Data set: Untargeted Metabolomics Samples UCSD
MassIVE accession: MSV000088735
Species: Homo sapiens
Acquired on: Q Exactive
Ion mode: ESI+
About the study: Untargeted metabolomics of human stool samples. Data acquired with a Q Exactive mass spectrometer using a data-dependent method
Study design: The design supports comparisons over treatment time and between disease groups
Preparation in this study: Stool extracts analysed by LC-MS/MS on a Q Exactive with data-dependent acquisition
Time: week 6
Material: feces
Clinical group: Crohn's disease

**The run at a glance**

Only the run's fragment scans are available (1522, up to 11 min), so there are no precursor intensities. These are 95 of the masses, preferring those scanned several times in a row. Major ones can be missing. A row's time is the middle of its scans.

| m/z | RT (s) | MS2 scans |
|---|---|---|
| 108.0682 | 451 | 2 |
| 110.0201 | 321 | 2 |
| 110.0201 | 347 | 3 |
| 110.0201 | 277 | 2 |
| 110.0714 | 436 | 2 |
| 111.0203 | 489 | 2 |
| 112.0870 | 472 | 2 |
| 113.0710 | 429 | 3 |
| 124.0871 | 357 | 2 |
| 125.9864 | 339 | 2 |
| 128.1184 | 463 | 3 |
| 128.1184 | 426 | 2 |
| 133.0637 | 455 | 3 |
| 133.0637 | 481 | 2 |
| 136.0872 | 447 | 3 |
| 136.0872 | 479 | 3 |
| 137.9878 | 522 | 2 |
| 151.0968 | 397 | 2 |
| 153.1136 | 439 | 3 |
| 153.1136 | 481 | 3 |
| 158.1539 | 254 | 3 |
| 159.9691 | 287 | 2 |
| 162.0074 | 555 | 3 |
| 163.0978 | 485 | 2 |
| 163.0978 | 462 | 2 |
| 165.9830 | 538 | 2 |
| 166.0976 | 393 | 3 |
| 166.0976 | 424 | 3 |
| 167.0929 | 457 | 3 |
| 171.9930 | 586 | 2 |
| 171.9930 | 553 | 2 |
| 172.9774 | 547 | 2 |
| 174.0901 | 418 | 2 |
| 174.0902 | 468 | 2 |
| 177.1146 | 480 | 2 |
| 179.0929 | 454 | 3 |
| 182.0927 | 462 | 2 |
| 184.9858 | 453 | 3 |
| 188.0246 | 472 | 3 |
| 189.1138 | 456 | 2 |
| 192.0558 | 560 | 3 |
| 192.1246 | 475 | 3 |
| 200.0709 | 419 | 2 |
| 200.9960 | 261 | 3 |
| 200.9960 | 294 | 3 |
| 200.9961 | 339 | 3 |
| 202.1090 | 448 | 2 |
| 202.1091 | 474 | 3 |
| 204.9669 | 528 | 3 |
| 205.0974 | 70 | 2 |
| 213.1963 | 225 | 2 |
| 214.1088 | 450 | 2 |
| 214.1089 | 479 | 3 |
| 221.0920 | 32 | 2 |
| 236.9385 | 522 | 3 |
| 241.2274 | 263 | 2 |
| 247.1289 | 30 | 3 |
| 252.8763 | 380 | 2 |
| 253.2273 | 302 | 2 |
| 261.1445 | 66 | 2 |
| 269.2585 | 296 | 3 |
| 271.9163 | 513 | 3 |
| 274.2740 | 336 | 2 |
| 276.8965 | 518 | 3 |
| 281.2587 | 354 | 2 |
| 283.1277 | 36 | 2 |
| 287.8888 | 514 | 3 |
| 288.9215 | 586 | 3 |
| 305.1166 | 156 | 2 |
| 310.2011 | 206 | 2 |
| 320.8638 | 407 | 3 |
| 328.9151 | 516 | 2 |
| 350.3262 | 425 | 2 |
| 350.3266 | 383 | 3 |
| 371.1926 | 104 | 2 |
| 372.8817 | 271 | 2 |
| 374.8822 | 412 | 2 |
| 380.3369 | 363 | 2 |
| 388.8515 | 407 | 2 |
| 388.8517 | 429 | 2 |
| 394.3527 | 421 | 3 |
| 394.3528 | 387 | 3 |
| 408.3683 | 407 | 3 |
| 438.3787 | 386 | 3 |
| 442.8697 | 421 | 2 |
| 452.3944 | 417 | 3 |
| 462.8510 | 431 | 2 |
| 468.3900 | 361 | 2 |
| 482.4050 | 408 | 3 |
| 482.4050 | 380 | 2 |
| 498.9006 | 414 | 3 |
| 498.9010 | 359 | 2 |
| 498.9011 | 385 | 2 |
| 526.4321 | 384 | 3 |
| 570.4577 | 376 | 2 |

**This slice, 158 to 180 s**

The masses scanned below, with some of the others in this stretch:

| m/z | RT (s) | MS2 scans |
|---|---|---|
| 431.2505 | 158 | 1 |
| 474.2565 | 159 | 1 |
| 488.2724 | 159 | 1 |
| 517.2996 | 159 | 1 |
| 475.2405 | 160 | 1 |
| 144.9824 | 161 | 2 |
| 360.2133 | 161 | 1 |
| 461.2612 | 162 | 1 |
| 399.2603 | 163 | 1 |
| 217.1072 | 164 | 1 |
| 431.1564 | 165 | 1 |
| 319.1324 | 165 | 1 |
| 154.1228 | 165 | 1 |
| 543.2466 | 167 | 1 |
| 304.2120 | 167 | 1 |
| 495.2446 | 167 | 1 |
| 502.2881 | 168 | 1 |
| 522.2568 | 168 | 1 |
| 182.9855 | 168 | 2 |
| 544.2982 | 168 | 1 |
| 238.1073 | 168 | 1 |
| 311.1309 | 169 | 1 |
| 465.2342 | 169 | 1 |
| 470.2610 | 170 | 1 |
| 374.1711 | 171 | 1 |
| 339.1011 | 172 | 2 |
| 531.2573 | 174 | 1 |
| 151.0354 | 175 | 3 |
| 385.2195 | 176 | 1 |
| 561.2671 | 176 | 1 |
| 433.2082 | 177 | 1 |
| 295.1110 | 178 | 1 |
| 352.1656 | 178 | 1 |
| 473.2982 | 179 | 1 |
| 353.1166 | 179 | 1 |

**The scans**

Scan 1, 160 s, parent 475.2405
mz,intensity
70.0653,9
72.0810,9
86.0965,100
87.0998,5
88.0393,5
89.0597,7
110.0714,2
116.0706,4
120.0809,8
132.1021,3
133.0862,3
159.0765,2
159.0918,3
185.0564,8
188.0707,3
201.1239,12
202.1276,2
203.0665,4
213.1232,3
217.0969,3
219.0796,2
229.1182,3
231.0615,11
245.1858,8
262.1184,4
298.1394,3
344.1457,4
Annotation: Likely formula C20H34N4O9 ([M+H]+, ion C20H35N4O9+). Confidence 0.95. Likely class: Polypeptides.
Peaks: 70.0653 C4H8N+ | 72.0810 C4H10N+ | 86.0965 C5H12N+ | 88.0393 C3H6NO2+ | 89.0597 C4H9O2+ | 116.0706 C5H10NO2+ | 120.0809 C8H10N+ | 185.0564 C7H9N2O4+ | 201.1239 C9H17N2O3+ | 203.0665 C7H11N2O5+ | 231.0615 C8H11N2O6+ | 245.1858 C12H25N2O3+

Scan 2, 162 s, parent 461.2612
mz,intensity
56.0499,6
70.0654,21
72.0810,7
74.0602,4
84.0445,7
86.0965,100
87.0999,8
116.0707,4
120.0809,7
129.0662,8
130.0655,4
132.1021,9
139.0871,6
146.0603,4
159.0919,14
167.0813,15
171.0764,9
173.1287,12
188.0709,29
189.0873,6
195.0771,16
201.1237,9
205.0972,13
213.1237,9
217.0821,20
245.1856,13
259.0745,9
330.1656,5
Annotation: Likely formula C20H36N4O8 ([M+H]+, ion C20H37N4O8+). Confidence 0.92. Likely class: Polypeptides.
Peaks: 56.0499 C3H6N+ | 70.0654 C4H8N+ | 72.0810 C4H10N+ | 84.0445 C4H6NO+ | 86.0965 C5H12N+ | 116.0707 C5H10NO2+ | 120.0809 C8H10N+ | 129.0662 C5H9N2O2+ | 130.0655 C9H8N+ | 132.1021 C6H14NO2+ | 139.0871 C7H11N2O+ | 159.0919 C10H11N2+ | 167.0813 C8H11N2O2+ | 171.0764 C7H11N2O3+ | 173.1287 C8H17N2O2+ | 188.0709 C11H10NO2+ | 189.0873 C7H13N2O4+ | 195.0771 C9H11N2O3+ | 201.1237 C9H17N2O3+ | 205.0972 C11H13N2O2+ | 213.1237 C10H17N2O3+ | 217.0821 C8H13N2O5+ | 245.1856 C12H25N2O3+ | 330.1656 C14H24N3O6+

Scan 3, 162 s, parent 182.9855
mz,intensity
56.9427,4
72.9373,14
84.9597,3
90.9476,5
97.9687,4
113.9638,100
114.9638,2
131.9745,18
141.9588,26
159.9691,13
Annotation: Likely inorganic or metal-containing ion. Confidence 0.80.

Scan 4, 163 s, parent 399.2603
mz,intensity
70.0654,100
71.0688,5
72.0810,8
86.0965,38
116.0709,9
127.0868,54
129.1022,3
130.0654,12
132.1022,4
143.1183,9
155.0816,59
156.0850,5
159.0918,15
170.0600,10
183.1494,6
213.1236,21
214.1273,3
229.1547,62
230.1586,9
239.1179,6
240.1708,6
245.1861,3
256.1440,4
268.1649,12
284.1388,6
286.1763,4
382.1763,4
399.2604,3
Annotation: Likely formula C19H34N4O5 ([M+H]+, ion C19H35N4O5+). Confidence 0.96. Likely class: Polypeptides.
Candidates for C19H34N4O5 [M+H]+, with the chance of each: CC(C)CC(N)C(=O)NCC(=O)N1CCCC1C(=O)NC(CC(C)C)C(=O)O (in silico) 0.04 | CCC(C)C(NC(=O)C1CCCN1C(=O)CNC(=O)C(N)CC(C)C)C(=O)O (in silico) 0.03 | CCC(C)C(N)C(=O)NCC(=O)N1CCCC1C(=O)NC(CC(C)C)C(=O)O (in silico) 0.03 | none of these 0.90
Peaks: 70.0654 C4H8N+ | 72.0810 C4H10N+ | 86.0965 C5H12N+ | 116.0709 C5H10NO2+ | 127.0868 C6H11N2O+ | 130.0654 C9H8N+ | 143.1183 C7H15N2O+ | 155.0816 C7H11N2O2+ | 159.0918 C10H11N2+ | 170.0600 C11H8NO+ | 183.1494 C10H19N2O+ | 213.1236 C10H17N2O3+ | 229.1547 C11H21N2O3+ | 240.1708 C12H22N3O2+ | 268.1649 C13H22N3O3+ | 399.2604 C19H35N4O5+ precursor

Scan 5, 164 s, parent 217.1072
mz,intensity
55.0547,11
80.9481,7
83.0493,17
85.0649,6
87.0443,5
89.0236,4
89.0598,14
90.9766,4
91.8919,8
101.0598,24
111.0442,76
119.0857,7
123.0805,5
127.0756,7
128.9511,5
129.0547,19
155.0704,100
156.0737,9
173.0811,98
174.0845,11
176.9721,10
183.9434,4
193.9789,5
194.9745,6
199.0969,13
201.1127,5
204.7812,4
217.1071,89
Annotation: Ion formula C10H17O5+; adduct and structure open. Confidence 0.99.
Peaks: 55.0547 C4H7+ | 83.0493 C5H7O+ | 85.0649 C5H9O+ | 87.0443 C4H7O2+ | 89.0236 C3H5O3+ | 89.0598 C4H9O2+ | 101.0598 C5H9O2+ | 111.0442 C6H7O2+ | 119.0857 C9H11+ | 123.0805 C8H11O+ loss of C2H6O4 | 127.0756 C7H11O2+ loss of C3H6O3 | 129.0547 C6H9O3+ loss of C4H8O2 | 155.0704 C8H11O3+ loss of C2H6O2 | 173.0811 C8H13O4+ loss of C2H4O | 199.0969 C10H15O4+ loss of H2O | 217.1071 C10H17O5+ precursor

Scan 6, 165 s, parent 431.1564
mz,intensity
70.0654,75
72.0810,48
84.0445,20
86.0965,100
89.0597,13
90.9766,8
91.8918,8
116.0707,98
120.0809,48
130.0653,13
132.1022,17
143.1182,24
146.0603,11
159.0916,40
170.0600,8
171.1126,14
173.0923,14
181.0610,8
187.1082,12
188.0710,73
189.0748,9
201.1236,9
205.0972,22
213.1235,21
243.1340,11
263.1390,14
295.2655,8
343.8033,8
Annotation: Candidate ion formulas, none certain: C20H23N4O7+ 0.60. The first would be C20H22N4O7 as [M+H]+. If C20H23N4O7+: fragments: 263.1390 C14H19N2O3+, 213.1235 C10H17N2O3+, 205.0972 C11H13N2O2+, 201.1236 C9H17N2O3+, 188.0710 C11H10NO2+, 187.1082 C8H15N2O3+, 181.0610 C8H9N2O3+, 173.0923 C7H13N2O3+, 171.1126 C8H15N2O2+, 170.0600 C11H8NO+, 159.0916 C10H11N2+, 146.0603 C9H8NO+, 143.1182 C7H15N2O+, 132.1022 C6H14NO2+, 130.0653 C9H8N+, 120.0809 C8H10N+, 116.0707 C5H10NO2+, 89.0597 C4H9O2+, 86.0965 C5H12N+, 84.0445 C4H6NO+, 72.0810 C4H10N+, 70.0654 C4H8N+. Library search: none.

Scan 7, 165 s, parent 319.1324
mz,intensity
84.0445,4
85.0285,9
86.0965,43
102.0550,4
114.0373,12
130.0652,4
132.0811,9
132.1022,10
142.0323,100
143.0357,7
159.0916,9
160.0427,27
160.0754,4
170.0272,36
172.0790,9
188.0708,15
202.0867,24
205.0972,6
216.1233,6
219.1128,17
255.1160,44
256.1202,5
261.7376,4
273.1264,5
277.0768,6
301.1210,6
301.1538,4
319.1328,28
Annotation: Level 4: C13H22N2O5S | [M+H]+.
Peaks: 84.0445 C4H6NO+ | 85.0285 C4H5O2+ | 86.0965 C5H12N+ | 102.0550 C4H8NO2+ | 114.0373 C5H8NS+ | 130.0652 C9H8N+ | 132.0811 C9H10N+ | 132.1022 C6H14NO2+ | 142.0323 C6H8NOS+ | 159.0916 C10H11N2+ | 160.0427 C6H10NO2S+ | 160.0754 C10H10NO+ | 170.0272 C7H8NO2S+ | 172.0790 C8H14NOS+ | 188.0708 C11H10NO2+ | 202.0867 C12H12NO2+ | 205.0972 C11H13N2O2+ | 216.1233 C10H18NO4+ | 219.1128 C12H15N2O2+ | 255.1160 C12H19N2O2S+ loss of CH2O2 + H2O | 273.1264 C12H21N2O3S+ loss of CH2O2 | 301.1210 C13H21N2O4S+ loss of H2O | 319.1328 C13H23N2O5S+ precursor

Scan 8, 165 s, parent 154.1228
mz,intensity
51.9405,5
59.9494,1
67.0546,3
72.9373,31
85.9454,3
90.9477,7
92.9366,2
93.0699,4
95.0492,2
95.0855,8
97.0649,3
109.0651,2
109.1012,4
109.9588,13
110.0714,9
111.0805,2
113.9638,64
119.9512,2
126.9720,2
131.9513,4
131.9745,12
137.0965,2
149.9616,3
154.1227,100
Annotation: Likely inorganic or metal-containing ion. Confidence 0.80.

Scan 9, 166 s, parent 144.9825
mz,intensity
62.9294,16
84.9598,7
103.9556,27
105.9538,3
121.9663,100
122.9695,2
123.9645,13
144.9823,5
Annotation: Likely inorganic or metal-containing ion. Confidence 0.80.

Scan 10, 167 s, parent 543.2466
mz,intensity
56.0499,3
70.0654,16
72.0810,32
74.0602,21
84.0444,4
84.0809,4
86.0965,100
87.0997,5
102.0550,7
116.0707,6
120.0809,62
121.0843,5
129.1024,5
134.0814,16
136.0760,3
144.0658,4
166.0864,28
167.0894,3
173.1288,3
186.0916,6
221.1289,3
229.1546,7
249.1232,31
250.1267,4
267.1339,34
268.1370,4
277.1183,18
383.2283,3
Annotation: Likely formula C27H34N4O8 ([M+H]+, ion C27H35N4O8+). Confidence 0.86.
Candidates for C27H34N4O8 [M+H]+, with the chance of each: CC(O)C(NC(=O)C(CCC(=O)O)NC(=O)C(N)Cc1ccccc1)C(=O)NC(Cc1ccccc1)C(=O)O (in silico) 0.15 | none of these 0.85
Peaks: 70.0654 C4H8N+ | 72.0810 C4H10N+ | 74.0602 C3H8NO+ | 84.0809 C5H10N+ | 86.0965 C5H12N+ | 102.0550 C4H8NO2+ | 116.0707 C5H10NO2+ | 120.0809 C8H10N+ | 129.1024 C6H13N2O+ | 134.0814 C5H12NO3+ | 166.0864 C9H12NO2+ | 186.0916 C12H12NO+ | 229.1546 C11H21N2O3+ | 249.1232 C13H17N2O3+ | 267.1339 C13H19N2O4+ | 277.1183 C14H17N2O4+

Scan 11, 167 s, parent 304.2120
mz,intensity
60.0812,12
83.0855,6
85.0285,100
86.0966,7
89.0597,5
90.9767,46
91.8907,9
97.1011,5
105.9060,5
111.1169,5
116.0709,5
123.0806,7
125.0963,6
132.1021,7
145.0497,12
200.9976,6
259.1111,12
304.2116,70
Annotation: CAR 8:0;O, C15H29NO5, [M+H]+; acylcarnitine by its class-specific fragments.
Peaks: 60.0812 C3H10N+ | 83.0855 C6H11+ | 85.0285 C4H5O2+ | 86.0966 C5H12N+ | 89.0597 C4H9O2+ | 97.1011 C7H13+ | 111.1169 C8H15+ | 116.0709 C5H10NO2+ | 123.0806 C8H11O+ | 125.0963 C8H13O+ | 132.1021 C6H14NO2+ | 145.0497 C6H9O4+ | 304.2116 C15H30NO5+ precursor

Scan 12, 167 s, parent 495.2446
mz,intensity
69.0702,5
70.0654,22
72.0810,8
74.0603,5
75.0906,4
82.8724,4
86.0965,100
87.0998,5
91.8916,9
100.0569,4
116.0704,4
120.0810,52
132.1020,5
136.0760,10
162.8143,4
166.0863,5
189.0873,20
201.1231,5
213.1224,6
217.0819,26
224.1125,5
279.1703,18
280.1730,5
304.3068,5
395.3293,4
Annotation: Likely formula C23H34N4O8 ([M+H]+, ion C23H35N4O8+). Confidence 0.96. Likely class: Polypeptides.
Peaks: 69.0702 C5H9+ | 70.0654 C4H8N+ | 72.0810 C4H10N+ | 74.0603 C3H8NO+ | 86.0965 C5H12N+ | 116.0704 C5H10NO2+ | 120.0810 C8H10N+ | 132.1020 C6H14NO2+ | 136.0760 C8H10NO+ | 166.0863 C9H12NO2+ | 189.0873 C7H13N2O4+ | 201.1231 C9H17N2O3+ | 217.0819 C8H13N2O5+ | 224.1125 C8H18NO6+ | 279.1703 C15H23N2O3+

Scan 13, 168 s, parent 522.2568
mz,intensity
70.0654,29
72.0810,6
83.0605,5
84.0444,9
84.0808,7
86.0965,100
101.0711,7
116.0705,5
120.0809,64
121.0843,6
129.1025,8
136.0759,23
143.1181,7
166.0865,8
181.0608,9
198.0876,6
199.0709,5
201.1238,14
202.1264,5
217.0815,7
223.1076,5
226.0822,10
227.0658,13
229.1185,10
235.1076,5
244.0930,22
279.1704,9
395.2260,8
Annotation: Likely formula C24H35N5O8 ([M+H]+, ion C24H36N5O8+). Confidence 0.78.
Peaks: 70.0654 C4H8N+ | 72.0810 C4H10N+ | 83.0605 C4H7N2+ | 84.0444 C4H6NO+ | 84.0808 C5H10N+ | 86.0965 C5H12N+ | 101.0711 C4H9N2O+ | 116.0705 C5H10NO2+ | 120.0809 C8H10N+ | 129.1025 C6H13N2O+ | 136.0759 C8H10NO+ | 143.1181 C7H15N2O+ | 166.0865 C9H12NO2+ | 181.0608 C8H9N2O3+ | 198.0876 C8H12N3O3+ | 199.0709 C8H11N2O4+ | 201.1238 C9H17N2O3+ | 217.0815 C8H13N2O5+ | 223.1076 C11H15N2O3+ | 226.0822 C9H12N3O4+ | 227.0658 C9H11N2O5+ | 229.1185 C10H17N2O4+ | 235.1076 C12H15N2O3+ | 244.0930 C9H14N3O5+ | 279.1704 C15H23N2O3+

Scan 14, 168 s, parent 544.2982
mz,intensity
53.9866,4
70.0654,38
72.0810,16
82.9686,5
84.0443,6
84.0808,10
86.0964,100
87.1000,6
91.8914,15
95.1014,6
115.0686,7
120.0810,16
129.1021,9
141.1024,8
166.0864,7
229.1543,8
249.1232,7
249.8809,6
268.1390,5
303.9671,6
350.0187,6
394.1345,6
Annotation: Fragments with one fitting formula: 141.1024 C7H13N2O+, 129.1021 C6H13N2O+, 120.0810 C8H10N+, 86.0964 C5H12N+, 84.0808 C5H10N+, 84.0443 C4H6NO+, 72.0810 C4H10N+, 70.0654 C4H8N+. Commonly read as 120.0810 (phenylalanine immonium), 86.0964 (leucine or isoleucine immonium), 70.0654 (proline immonium), though other structures fit. Formula: undetermined. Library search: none.

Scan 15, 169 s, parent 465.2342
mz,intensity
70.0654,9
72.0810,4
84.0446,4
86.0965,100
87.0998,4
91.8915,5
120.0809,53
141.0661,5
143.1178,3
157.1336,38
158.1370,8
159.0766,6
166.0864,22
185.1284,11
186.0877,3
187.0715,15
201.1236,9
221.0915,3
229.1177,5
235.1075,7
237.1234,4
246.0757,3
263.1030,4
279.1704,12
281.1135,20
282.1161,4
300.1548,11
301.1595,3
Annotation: Likely formula C22H32N4O7 ([M+H]+, ion C22H33N4O7+). Confidence 0.96. Likely class: Polypeptides.
Candidates for C22H32N4O7 [M+H]+, with the chance of each: CC(C)CC(NC(=O)C(C)N)C(=O)NC(CC(=O)O)C(=O)NC(Cc1ccccc1)C(=O)O (in silico) 0.14 | CCC(C)C(NC(=O)C(C)N)C(=O)NC(CC(=O)O)C(=O)NC(Cc1ccccc1)C(=O)O (in silico) 0.03 | none of these 0.83
Peaks: 70.0654 C4H8N+ | 72.0810 C4H10N+ | 86.0965 C5H12N+ | 120.0809 C8H10N+ | 141.0661 C6H9N2O2+ | 157.1336 C8H17N2O+ | 159.0766 C6H11N2O3+ | 166.0864 C9H12NO2+ | 185.1284 C9H17N2O2+ | 187.0715 C7H11N2O4+ | 201.1236 C9H17N2O3+ | 229.1177 C10H17N2O4+ | 235.1075 C12H15N2O3+ | 263.1030 C13H15N2O4+ | 279.1704 C15H23N2O3+ | 281.1135 C13H17N2O5+ | 300.1548 C13H22N3O5+

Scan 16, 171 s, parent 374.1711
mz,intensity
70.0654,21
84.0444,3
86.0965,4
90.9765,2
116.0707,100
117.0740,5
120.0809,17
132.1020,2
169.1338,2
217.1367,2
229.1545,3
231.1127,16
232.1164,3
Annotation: Tentatively O=C1CCC(C(=O)NC(Cc2ccccc2)C(=O)N2CCCC2C(=O)O)N1 or a related isomer (C19H23N3O5, [M+H]+). Confidence 0.61.
Peaks: 70.0654 C4H8N+ | 86.0965 C5H12N+ | 116.0707 C5H10NO2+ | 120.0809 C8H10N+ | 231.1127 C13H15N2O2+

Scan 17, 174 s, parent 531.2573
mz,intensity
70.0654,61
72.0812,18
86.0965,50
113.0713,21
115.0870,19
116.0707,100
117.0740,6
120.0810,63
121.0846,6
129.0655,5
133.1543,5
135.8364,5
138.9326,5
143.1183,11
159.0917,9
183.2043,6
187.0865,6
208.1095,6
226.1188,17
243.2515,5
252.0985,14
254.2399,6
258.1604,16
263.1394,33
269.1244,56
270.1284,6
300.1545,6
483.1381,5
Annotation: Fragments with one fitting formula: 159.0917 C10H11N2+, 143.1183 C7H15N2O+, 129.0655 C5H9N2O2+, 120.0810 C8H10N+, 116.0707 C5H10NO2+, 115.0870 C5H11N2O+, 113.0713 C5H9N2O+, 86.0965 C5H12N+, 72.0812 C4H10N+, 70.0654 C4H8N+. Commonly read as 120.0810 (phenylalanine immonium), 86.0965 (leucine or isoleucine immonium), 70.0654 (proline immonium), though other structures fit. Formula: undetermined. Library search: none.

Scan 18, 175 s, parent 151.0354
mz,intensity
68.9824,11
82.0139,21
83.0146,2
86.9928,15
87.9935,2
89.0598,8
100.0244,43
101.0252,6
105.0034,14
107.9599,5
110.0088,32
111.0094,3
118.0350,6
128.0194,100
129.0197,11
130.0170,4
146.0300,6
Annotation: Probably not a sample metabolite as such: magnesium adduct ion, MgC5H7N2O2+. Confidence 0.79.

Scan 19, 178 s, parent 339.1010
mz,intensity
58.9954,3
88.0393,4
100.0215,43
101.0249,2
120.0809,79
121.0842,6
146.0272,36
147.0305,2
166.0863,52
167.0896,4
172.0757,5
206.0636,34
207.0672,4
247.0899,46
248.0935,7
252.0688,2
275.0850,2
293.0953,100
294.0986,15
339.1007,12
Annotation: Likely formula C15H18N2O5S ([M+H]+, ion C15H19N2O5S+). Confidence 0.97. Likely class: Carboxylic acids and derivatives.
Candidates for C15H18N2O5S [M+H]+, with the chance of each: CC1(C(=O)O)NC(C(=O)NC(Cc2ccccc2)C(=O)O)CS1 (in silico) 0.18 | CC1(C(=O)NC(Cc2ccccc2)C(=O)O)NC(C(=O)O)CS1 (in silico) 0.03 | none of these 0.79
Peaks: 88.0393 C3H6NO2+ | 100.0215 C4H6NS+ | 120.0809 C8H10N+ | 146.0272 C5H8NO2S+ | 166.0863 C9H12NO2+ | 172.0757 C11H10NO+ | 206.0636 C11H12NOS+ | 247.0899 C13H15N2OS+ loss of C2H4O4 | 293.0953 C14H17N2O3S+ loss of CH2O2 | 339.1007 C15H19N2O5S+ precursor

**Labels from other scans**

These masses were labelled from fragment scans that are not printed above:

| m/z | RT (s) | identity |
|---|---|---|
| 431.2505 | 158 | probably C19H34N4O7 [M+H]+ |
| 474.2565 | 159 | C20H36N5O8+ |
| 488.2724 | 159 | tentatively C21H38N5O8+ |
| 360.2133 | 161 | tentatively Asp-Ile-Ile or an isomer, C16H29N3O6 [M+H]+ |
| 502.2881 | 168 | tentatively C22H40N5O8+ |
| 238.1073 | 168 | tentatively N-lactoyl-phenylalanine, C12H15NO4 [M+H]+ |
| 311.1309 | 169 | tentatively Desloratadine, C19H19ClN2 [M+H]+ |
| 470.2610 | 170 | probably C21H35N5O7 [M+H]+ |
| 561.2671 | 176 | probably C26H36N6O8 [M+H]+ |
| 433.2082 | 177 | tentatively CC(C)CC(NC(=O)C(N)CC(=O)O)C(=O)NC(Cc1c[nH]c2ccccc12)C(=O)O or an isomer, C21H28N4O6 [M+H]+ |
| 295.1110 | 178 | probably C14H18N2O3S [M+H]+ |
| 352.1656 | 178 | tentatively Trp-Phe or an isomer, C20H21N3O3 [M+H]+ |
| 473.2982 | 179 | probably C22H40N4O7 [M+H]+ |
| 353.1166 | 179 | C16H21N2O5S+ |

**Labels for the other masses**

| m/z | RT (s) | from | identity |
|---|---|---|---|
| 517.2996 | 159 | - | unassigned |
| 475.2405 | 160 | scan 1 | probably C20H34N4O9 [M+H]+ |
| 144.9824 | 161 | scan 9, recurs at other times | probably an inorganic or metal-containing ion (perhaps background, or a peak's tail) |
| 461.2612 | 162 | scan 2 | probably C20H36N4O8 [M+H]+ |
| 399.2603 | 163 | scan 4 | probably C19H34N4O5 [M+H]+ |
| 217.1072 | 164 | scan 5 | C10H17O5+ |
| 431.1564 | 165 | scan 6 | unassigned |
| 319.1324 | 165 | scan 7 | probably C13H22N2O5S [M+H]+ |
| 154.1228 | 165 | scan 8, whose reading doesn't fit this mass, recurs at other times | unassigned (perhaps background, or a peak's tail) |
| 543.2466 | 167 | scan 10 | probably C27H34N4O8 [M+H]+ |
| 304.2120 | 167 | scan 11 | CAR 8:0;O, C15H29NO5 [M+H]+ |
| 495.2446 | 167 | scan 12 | probably C23H34N4O8 [M+H]+ |
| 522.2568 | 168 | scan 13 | probably C24H35N5O8 [M+H]+ |
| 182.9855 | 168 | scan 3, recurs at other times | probably an inorganic or metal-containing ion (perhaps background, or a peak's tail) |
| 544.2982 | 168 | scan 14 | unassigned |
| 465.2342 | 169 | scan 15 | probably C22H32N4O7 [M+H]+ |
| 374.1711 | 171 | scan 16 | tentatively O=C1CCC(C(=O)NC(Cc2ccccc2)C(=O)N2CCCC2C(=O)O)N1 or an isomer, C19H23N3O5 [M+H]+ |
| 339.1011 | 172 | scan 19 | probably C15H18N2O5S [M+H]+ |
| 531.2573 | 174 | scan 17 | unassigned |
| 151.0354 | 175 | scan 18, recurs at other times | probably a magnesium adduct ion (perhaps background, or a peak's tail) |
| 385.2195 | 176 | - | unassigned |